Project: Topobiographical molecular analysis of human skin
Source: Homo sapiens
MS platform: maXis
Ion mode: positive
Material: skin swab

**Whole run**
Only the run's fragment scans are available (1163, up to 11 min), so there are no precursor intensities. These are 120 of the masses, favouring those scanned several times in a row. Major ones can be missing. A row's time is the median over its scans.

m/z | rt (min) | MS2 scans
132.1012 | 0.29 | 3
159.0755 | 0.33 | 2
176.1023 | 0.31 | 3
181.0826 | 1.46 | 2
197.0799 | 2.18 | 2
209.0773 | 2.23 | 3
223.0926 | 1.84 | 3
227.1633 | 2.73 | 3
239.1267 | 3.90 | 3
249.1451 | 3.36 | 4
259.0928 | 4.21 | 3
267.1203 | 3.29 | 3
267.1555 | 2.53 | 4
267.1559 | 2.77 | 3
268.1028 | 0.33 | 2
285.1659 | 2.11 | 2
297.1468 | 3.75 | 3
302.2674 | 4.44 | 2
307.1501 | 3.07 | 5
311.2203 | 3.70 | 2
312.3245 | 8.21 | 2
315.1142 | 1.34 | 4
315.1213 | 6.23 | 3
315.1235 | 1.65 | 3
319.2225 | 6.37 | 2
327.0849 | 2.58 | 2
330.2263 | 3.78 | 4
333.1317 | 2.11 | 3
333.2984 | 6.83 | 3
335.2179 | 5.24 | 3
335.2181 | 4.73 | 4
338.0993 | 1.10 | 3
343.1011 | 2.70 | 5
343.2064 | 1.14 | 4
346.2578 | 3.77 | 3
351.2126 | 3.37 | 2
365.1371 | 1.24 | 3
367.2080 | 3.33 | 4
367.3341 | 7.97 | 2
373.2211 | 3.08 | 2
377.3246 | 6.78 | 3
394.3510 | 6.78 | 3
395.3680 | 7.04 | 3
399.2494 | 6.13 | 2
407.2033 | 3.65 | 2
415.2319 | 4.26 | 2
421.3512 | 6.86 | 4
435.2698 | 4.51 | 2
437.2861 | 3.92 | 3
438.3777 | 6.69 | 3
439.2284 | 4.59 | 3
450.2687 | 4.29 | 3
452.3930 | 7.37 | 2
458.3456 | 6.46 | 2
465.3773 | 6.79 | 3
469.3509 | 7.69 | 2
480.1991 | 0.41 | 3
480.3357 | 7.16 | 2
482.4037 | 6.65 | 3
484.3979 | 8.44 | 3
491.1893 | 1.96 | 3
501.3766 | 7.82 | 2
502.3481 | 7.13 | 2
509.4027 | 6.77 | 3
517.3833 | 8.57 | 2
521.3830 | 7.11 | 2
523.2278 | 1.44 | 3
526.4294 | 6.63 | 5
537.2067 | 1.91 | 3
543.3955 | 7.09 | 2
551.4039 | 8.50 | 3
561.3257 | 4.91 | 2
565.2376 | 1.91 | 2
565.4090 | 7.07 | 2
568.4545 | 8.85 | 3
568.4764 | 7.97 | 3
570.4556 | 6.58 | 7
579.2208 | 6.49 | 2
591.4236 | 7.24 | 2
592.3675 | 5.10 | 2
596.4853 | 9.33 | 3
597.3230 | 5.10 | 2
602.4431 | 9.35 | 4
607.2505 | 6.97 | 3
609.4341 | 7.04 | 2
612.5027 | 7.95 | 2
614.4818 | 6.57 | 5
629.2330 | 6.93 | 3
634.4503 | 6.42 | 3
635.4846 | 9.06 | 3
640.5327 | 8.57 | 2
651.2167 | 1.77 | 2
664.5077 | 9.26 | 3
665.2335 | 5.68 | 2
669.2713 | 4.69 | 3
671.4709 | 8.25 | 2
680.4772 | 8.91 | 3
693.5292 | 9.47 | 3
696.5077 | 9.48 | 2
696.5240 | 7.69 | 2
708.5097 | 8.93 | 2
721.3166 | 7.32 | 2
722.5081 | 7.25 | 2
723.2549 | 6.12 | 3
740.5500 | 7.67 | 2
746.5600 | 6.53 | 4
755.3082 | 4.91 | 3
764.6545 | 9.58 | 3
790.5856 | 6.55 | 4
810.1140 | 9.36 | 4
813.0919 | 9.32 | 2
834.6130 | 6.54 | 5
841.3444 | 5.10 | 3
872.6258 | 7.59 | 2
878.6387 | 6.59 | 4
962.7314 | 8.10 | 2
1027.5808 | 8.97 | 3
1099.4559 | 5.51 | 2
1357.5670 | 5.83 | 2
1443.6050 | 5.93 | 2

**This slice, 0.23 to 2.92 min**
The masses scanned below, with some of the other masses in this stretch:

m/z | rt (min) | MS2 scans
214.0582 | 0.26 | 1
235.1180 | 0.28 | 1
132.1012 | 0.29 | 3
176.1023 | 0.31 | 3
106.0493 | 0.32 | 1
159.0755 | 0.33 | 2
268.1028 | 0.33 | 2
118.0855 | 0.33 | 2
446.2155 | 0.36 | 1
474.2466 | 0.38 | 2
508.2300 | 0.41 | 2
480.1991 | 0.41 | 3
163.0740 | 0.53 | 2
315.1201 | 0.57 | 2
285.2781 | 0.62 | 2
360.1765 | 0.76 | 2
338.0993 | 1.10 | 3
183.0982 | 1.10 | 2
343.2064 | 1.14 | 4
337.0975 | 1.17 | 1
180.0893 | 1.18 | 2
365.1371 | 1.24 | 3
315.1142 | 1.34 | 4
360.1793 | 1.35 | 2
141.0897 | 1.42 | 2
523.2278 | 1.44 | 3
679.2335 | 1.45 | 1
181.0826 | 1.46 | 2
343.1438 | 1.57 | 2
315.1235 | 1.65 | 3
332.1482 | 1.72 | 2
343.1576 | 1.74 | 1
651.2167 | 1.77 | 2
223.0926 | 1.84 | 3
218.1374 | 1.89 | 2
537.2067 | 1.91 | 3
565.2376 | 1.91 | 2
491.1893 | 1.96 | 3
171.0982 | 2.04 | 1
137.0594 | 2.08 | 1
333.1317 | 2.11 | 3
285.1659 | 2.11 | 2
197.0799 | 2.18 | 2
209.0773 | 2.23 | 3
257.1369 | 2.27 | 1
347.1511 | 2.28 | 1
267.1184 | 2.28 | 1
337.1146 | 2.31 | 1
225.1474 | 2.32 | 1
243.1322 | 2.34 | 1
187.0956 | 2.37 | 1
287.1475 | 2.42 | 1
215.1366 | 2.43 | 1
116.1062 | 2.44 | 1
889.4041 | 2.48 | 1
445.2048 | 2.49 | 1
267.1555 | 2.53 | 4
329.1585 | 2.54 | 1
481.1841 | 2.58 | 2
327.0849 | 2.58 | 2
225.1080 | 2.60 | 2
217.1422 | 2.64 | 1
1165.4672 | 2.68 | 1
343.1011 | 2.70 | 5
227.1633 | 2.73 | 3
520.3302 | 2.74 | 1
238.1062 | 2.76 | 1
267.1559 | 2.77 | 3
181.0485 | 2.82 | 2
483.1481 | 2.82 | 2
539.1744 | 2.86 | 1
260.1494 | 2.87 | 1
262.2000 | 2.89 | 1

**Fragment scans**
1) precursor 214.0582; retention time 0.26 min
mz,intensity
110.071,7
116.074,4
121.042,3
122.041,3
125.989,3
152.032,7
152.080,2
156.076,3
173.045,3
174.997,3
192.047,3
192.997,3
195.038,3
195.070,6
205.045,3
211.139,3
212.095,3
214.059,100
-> The ion is C6H13KN3O3+. This ion alone may not settle the call.

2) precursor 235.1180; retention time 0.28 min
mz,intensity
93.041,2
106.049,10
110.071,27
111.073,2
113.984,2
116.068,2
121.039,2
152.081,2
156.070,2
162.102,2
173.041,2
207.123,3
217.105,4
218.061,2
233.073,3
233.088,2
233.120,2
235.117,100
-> [M+H]+ of C11H14N4O2; best candidate, uncertain: Cyclo(his-pro), O=C1C(Cc2cnc[nH]2)N=C(O)C2CCCN12. Estimated probability 0.61.
Chance of each structure for C11H14N4O2 [M+H]+: Cyclo(his-pro), O=C1C(Cc2cnc[nH]2)N=C(O)C2CCCN12: 0.61; none of these: 0.39
Peaks: 110.071 C5H8N3+; 121.039 C6H5N2O+; 152.081 C7H10N3O+; 162.102 C9H12N3+; 207.123 C10H15N4O+; 217.105 C11H13N4O+; 235.117 precursor

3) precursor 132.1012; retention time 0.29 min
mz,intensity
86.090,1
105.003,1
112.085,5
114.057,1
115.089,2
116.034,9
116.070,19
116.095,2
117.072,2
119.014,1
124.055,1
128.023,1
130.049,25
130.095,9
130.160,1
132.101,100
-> The ion is C6H14NO2+. A better scan would help confirm this.

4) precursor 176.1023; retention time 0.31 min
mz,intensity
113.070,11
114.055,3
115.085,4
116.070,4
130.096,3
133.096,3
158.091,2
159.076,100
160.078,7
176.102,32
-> [M+H]+ of C6H13N3O3, probably Citrulline, NC(=O)NCCCC(N)C(=O)O. Estimated probability 0.90.
Chance of each structure for C6H13N3O3 [M+H]+: Citrulline, NC(=O)NCCCC(N)C(=O)O: 0.90; none of these: 0.10
Peaks: 113.070 C5H9N2O+; 116.070 C5H10NO2+ (*CCCC(N)C(=O)O); 159.076 C6H11N2O3+; 176.102 precursor

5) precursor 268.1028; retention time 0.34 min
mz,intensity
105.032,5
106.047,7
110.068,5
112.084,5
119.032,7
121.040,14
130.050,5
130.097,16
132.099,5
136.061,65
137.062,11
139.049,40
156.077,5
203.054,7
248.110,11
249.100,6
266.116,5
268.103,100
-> Best ion formula, uncertain: C10H14N5O4+. Estimated probability 0.63.
Peaks: 112.084 C5H10N3+; 119.032 C4H7O4+; 121.040 C6H5N2O+; 130.050 C5H8NO3+; 136.061 C5H6N5+; 139.049 C6H7N2O2+; 203.054 C9H7N4O2+; 268.103 precursor

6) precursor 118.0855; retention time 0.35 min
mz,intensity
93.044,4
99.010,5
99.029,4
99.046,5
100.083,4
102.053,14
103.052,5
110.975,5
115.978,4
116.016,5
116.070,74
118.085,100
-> The ion is C5H12NO2+. A better scan would help confirm this.

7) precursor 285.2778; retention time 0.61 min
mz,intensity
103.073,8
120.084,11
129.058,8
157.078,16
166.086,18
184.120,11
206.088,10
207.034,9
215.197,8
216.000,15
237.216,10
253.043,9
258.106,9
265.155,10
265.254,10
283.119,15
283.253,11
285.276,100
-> Best ion formula, uncertain: C18H37O2+. A better scan would help confirm this.

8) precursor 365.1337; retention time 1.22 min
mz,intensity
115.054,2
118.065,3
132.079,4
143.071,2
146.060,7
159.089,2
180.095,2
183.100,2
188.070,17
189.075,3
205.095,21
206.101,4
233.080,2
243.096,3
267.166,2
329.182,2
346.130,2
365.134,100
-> Best ion formula, uncertain: C20H22NaO5+. This ion alone may not settle the call.

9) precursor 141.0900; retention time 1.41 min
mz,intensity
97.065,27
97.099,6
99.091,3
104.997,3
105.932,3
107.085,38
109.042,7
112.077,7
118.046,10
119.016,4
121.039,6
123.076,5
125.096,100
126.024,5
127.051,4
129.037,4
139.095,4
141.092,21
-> Best ion formula, uncertain: C8H13O2+.

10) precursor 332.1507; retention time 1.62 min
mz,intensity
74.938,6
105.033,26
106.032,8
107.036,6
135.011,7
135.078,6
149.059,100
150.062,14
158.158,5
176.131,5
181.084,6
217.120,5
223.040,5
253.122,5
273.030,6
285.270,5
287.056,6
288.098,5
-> [M+NH4]+ of C18H18O5, probably Diethylene glycol dibenzoate, O=C(OCCOCCOC(=O)c1ccccc1)c1ccccc1. A better scan would help confirm this. Estimated probability 0.84.
Chance of each structure for C18H18O5 [M+NH4]+: Diethylene glycol dibenzoate, O=C(OCCOCCOC(=O)c1ccccc1)c1ccccc1: 0.84; none of these: 0.16
Peaks: 105.033 C7H5O+ benzoyl; 149.059 C9H9O2+ (*CCOC(=O)c1ccccc1); 181.084 C10H13O3+ (*COCCOC(=O)c1ccccc1); 217.120 C14H17O2+; 253.122 C17H17O2+

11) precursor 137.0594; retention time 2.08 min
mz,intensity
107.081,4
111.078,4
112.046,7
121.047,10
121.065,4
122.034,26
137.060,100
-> Best ion formula, uncertain: C8H9O2+. A better scan would help confirm this.

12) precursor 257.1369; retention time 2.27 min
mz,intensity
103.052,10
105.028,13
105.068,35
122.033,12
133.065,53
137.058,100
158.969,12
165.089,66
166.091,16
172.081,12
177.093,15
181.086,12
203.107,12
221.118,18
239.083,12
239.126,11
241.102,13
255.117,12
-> Best ion formula, uncertain: C13H21O5+. Estimated probability 0.60.
Peaks: 103.052 C8H7+; 105.068 C8H9+; 133.065 C9H9O+; 137.058 C8H9O2+; 165.089 C10H13O2+; 181.086 C10H13O3+; 203.107 C13H15O2+; 221.118 C13H17O3+; 239.126 C13H19O4+

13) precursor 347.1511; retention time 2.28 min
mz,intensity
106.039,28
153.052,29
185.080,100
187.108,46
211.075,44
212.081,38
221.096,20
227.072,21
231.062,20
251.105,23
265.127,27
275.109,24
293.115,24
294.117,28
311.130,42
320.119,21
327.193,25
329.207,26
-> Best ion formula, uncertain: C19H23O6+. A better scan would help confirm this. Some main peaks are unassigned, so the spectrum may be mixed.

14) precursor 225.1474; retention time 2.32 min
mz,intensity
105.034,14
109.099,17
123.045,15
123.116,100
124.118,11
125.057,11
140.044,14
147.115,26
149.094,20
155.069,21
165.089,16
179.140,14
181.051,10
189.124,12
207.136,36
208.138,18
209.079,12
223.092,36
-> Best ion formula, uncertain: C13H21O3+. Estimated probability 0.75.
Peaks: 105.034 C7H5O+; 109.099 C8H13+; 123.045 C7H7O2+; 123.116 C9H15+; 125.057 C7H9O2+; 147.115 C11H15+; 149.094 C10H13O+; 155.069 C8H11O3+; 165.089 C10H13O2+; 179.140 C12H19O+; 189.124 C13H17O+; 207.136 C13H19O2+

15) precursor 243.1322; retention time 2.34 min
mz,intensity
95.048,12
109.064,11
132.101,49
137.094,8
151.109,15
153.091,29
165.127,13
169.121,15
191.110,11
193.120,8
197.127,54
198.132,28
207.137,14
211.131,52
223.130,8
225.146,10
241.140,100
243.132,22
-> Best ion formula, uncertain: C11H19N2O4+. A better scan would help confirm this.

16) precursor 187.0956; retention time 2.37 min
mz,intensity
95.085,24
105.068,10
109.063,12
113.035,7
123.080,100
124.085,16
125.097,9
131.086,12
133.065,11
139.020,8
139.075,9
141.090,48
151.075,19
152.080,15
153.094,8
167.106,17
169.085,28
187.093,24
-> C9H15O4+; most likely C9H14O4 as [M+H]+. No structure assigned. Estimated probability 0.80.
Peaks: 95.085 C7H11+; 105.068 C8H9+; 109.063 C7H9O+; 123.080 C8H11O+; 125.097 C8H13O+; 133.065 C9H9O+; 139.075 C8H11O2+; 141.090 C8H13O2+; 151.075 C9H11O2+; 169.085 C9H13O3+; 187.093 precursor

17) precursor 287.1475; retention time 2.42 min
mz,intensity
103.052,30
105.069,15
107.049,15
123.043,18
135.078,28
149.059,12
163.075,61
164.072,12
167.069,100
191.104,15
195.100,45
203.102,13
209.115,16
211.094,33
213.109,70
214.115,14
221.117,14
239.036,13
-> [M+H]+ of C14H22O6; best candidate, uncertain: COc1cc(CCCO)cc(OC)c1OC(CO)CO. A better scan would help confirm this. Estimated probability 0.58.
Chance of each structure for C14H22O6 [M+H]+: COc1cc(CCCO)cc(OC)c1OC(CO)CO: 0.58; none of these: 0.42
Peaks: 105.069 C8H9+; 107.049 C7H7O+; 123.043 C7H7O2+; 135.078 C9H11O+; 149.059 C9H9O2+; 167.069 C9H11O3+; 191.104 C12H15O2+; 195.100 C11H15O3+; 209.115 C12H17O3+; 211.094 C11H15O4+; 213.109 C11H17O4+; 221.117 C13H17O3+

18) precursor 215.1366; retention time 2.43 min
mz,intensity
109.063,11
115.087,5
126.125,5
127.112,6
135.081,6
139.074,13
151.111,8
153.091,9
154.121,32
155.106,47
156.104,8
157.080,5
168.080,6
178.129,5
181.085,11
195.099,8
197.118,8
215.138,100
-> [M+H]+ of C10H18N2O3; best candidate, uncertain: Dethiobiotin, CC1NC(=O)NC1CCCCCC(=O)O. A better scan would help confirm this. Estimated probability 0.51.
Chance of each structure for C10H18N2O3 [M+H]+: Dethiobiotin, CC1NC(=O)NC1CCCCCC(=O)O: 0.51; none of these: 0.49
Peaks: 109.063 C7H9O+; 115.087 C5H11N2O+; 127.112 C8H15O+; 135.081 C9H11O+; 139.074 C8H11O2+; 153.091 C9H13O2+; 154.121 C9H16NO+; 155.106 C9H15O2+; 215.138 precursor

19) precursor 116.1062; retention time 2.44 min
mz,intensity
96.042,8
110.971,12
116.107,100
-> Best ion formula, uncertain: C6H14NO+. A better scan would help confirm this.

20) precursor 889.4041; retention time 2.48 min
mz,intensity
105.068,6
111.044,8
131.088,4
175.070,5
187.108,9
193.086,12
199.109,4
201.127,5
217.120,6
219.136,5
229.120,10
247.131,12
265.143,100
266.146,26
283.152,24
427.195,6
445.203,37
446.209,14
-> Best ion formula, uncertain: C42H65O20+. Estimated probability 0.68.
Peaks: 105.068 C8H9+; 111.044 C6H7O2+; 187.108 C13H15O+; 193.086 C11H13O3+; 199.109 C14H15O+; 201.127 C14H17O+; 217.120 C14H17O2+; 219.136 C14H19O2+; 229.120 C15H17O2+; 247.131 C15H19O3+; 265.143 C15H21O4+; 283.152 C15H23O5+; 427.195 C21H31O9+

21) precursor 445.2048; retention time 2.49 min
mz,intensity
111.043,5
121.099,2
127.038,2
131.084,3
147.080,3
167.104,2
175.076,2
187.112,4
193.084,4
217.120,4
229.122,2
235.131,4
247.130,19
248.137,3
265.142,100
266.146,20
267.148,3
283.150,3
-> Tentatively dihydrophaseic acid 4-O-glucoside, CC(C=CC1(O)C2(C)COC1(C)CC(OC1OC(CO)C(O)C(O)C1O)C2)=CC(=O)O or a related isomer (C21H32O10, [M+H]+). Estimated probability 0.69.
Peaks: 111.043 C6H7O2+; 193.084 C11H13O3+; 235.131 C14H19O3+; 247.130 C15H19O3+; 265.142 C15H21O4+

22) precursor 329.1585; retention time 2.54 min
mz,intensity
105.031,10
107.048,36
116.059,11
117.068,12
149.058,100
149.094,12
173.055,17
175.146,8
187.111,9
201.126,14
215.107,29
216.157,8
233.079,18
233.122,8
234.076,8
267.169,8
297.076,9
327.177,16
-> C16H25O7+; most likely C16H24O7 as [M+H]+. No structure assigned. A better scan would help confirm this. Estimated probability 0.71.
Chance of each structure for C16H24O7 [M+H]+: CC(O)CCc1ccc(OC2OC(CO)C(O)C(O)C2O)cc1: 0.10; none of these: 0.90
Peaks: 105.031 C7H5O+; 107.048 C7H7O+; 117.068 C9H9+; 149.058 C9H9O2+; 149.094 C10H13O+; 175.146 C13H19+; 187.111 C13H15O+; 201.126 C14H17O+; 215.107 C14H15O2+; 233.079 C13H13O4+

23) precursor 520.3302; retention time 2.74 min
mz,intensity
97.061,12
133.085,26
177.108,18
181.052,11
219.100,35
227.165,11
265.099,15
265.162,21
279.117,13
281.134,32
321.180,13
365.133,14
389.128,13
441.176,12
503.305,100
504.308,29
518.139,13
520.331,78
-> [M+NH4]+ of C22H46O12, probably undecaethylene glycol, OCCOCCOCCOCCOCCOCCOCCOCCOCCOCCOCCO. A better scan would help confirm this. Estimated probability 0.74.
Chance of each structure for C22H46O12 [M+NH4]+: undecaethylene glycol, OCCOCCOCCOCCOCCOCCOCCOCCOCCOCCOCCO: 0.74; none of these: 0.26
Peaks: 133.085 C6H13O3+ (*CCOCCOCCO); 219.100 C13H15O3+; 265.162 C12H25O6+ (*CCOCCOCCOCCOCCOCCO); 281.134 C15H21O5+; 503.305 C22H47O12+; 520.331 precursor

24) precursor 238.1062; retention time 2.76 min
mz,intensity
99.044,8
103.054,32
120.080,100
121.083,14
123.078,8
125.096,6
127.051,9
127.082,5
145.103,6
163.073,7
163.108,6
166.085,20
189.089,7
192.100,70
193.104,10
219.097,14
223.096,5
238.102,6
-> C12H16NO4+; most likely C12H15NO4 as [M+H]+. No structure assigned. Estimated probability 0.82.
Chance of each structure for C12H15NO4 [M+H]+: N-lactoyl-phenylalanine, CC(O)C(=O)NC(Cc1ccccc1)C(=O)O: 0.33; 2-[(2-methoxyacetyl)amino]-3-phenylpropanoic acid, COCC(=O)NC(Cc1ccccc1)C(=O)O: 0.05; 3-hydroxypropionyl phenylalanine, O=C(CCO)NC(Cc1ccccc1)C(=O)O: 0.05; 2-(ethoxycarbonylamino)-3-phenylpropanoic acid, CCOC(=O)NC(Cc1ccccc1)C(=O)O: 0.04; none of these: 0.53
Peaks: 99.044 C5H7O2+; 103.054 C8H7+; 120.080 C8H10N+; 123.078 C8H11O+; 125.096 C8H13O+; 163.073 C10H11O2+; 166.085 C9H12NO2+; 192.100 C11H14NO2+

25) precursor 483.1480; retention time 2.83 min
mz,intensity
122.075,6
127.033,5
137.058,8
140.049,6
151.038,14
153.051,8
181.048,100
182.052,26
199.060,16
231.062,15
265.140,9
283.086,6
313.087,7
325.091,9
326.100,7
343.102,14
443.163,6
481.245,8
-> Best ion formula, uncertain: C22H27O12+. This ion alone may not settle the call. Estimated probability 0.81.
Peaks: 137.058 C8H9O2+; 151.038 C8H7O3+; 181.048 C9H9O4+; 199.060 C9H11O5+; 231.062 C13H11O4+; 265.140 C15H21O4+; 313.087 C14H17O8+; 325.091 C15H17O8+; 343.102 C15H19O9+

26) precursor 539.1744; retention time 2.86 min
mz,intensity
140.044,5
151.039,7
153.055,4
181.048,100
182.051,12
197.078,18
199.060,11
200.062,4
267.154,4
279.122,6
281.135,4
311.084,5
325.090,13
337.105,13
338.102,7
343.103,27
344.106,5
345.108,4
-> Best ion formula, uncertain: C25H31O13+. Estimated probability 0.81.
Peaks: 151.039 C8H7O3+; 153.055 C8H9O3+; 181.048 C9H9O4+; 197.078 C10H13O4+; 199.060 C9H11O5+; 279.122 C15H19O5+; 281.135 C15H21O5+; 325.090 C15H17O8+; 343.103 C15H19O9+

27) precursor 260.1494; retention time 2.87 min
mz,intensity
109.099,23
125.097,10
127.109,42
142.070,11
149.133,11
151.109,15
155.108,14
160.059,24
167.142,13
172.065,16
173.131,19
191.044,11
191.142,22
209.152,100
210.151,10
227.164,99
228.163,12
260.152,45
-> Best ion formula, uncertain: C13H18N5O+. A better scan would help confirm this. Some main peaks are unassigned, so the spectrum may be mixed.

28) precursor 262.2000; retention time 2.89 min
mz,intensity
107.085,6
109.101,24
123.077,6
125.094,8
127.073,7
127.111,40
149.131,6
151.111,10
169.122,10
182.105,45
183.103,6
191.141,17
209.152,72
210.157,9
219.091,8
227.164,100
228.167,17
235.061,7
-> C13H28NO4+; most likely C13H24O4 as [M+NH4]+. No structure assigned. A better scan would help confirm this. Estimated probability 0.88.
Peaks: 107.085 C8H11+; 109.101 C8H13+; 125.094 C8H13O+; 127.111 C8H15O+; 149.131 C11H17+; 151.111 C10H15O+; 169.122 C10H17O2+; 191.141 C13H19O+; 209.152 C13H21O2+; 227.164 C13H23O3+

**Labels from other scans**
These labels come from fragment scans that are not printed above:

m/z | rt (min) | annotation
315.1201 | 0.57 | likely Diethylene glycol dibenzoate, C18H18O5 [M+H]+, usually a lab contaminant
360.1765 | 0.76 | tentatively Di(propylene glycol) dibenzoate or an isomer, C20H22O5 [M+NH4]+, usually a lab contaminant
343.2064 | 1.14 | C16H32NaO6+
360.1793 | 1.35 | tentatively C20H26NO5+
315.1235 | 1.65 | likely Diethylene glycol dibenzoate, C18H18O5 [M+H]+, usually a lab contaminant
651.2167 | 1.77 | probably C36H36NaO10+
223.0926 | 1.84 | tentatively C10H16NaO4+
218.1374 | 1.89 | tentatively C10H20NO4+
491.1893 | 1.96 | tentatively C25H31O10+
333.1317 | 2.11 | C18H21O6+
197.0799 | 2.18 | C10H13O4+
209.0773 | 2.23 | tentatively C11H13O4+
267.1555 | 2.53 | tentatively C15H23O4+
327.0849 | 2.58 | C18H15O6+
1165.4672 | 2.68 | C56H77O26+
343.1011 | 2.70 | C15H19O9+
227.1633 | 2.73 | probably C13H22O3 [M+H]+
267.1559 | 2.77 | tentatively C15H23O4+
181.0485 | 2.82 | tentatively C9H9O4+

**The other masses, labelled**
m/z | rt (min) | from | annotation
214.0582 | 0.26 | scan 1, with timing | probably [M+K]+ of the molecule that gives 176.1023 (likely Citrulline)
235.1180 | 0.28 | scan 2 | tentatively Cyclo(his-pro), C11H14N4O2 [M+H]+
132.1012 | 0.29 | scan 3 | probably C6H14NO2+
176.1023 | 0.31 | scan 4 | likely Citrulline, C6H13N3O3 [M+H]+
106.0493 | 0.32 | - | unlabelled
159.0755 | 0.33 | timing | probably [M+H-NH3]+ of the molecule that gives 176.1023 (likely Citrulline)
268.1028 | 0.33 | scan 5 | tentatively C10H14N5O4+
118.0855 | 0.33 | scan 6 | probably C5H12NO2+
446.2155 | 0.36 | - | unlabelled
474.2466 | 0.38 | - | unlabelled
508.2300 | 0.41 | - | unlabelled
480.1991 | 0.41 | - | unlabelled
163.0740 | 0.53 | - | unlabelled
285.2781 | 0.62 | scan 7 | tentatively C18H37O2+
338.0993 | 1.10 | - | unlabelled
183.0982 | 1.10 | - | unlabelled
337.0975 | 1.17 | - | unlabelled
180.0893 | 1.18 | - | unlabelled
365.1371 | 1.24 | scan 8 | tentatively C20H22NaO5+
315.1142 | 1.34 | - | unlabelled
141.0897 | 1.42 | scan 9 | tentatively C8H13O2+
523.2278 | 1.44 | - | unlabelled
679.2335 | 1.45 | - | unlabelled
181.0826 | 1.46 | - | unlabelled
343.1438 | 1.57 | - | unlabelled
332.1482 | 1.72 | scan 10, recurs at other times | likely Diethylene glycol dibenzoate, C18H18O5 [M+NH4]+, usually a lab contaminant (perhaps background, or a peak's tail)
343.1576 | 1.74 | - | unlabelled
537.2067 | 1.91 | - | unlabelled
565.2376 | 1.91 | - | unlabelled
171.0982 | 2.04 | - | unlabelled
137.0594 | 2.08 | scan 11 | tentatively C8H9O2+
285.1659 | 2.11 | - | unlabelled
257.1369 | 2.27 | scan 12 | tentatively C13H21O5+
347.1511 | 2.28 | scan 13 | tentatively C19H23O6+ (the spectrum may be mixed)
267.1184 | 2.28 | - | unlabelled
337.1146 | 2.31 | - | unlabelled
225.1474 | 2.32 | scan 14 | tentatively C13H21O3+
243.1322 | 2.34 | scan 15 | tentatively C11H19N2O4+
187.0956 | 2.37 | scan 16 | probably C9H14O4 [M+H]+
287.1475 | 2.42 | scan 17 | tentatively COc1cc(CCCO)cc(OC)c1OC(CO)CO, C14H22O6 [M+H]+
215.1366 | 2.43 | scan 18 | tentatively Dethiobiotin, C10H18N2O3 [M+H]+
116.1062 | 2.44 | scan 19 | tentatively C6H14NO+
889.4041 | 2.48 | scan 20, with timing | probably [2M+H]+ of the molecule that gives 445.2048 (tentatively dihydrophaseic acid 4-O-glucoside or an isomer)
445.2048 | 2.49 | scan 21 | tentatively dihydrophaseic acid 4-O-glucoside or an isomer, C21H32O10 [M+H]+
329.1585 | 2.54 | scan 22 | probably C16H24O7 [M+H]+
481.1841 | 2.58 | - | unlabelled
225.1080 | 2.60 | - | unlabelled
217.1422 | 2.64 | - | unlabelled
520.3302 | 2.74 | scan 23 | likely undecaethylene glycol, C22H46O12 [M+NH4]+, usually a lab contaminant
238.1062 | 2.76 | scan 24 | probably C12H15NO4 [M+H]+
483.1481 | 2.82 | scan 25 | tentatively C22H27O12+
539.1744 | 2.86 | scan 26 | tentatively C25H31O13+
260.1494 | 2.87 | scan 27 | tentatively C13H18N5O+ (the spectrum may be mixed)
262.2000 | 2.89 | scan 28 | probably C13H24O4 [M+NH4]+

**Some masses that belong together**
- At 0.31 min, 3 masses probably come from one molecule, likely Citrulline (C6H13N3O3): 176.1023 [M+H]+, 214.0582 [M+K]+ and 159.0755 [M+H-NH3]+.
- At 2.49 min, 2 masses probably come from one molecule, tentatively dihydrophaseic acid 4-O-glucoside or an isomer (C21H32O10): 445.2048 [M+H]+ and 889.4041 [2M+H]+.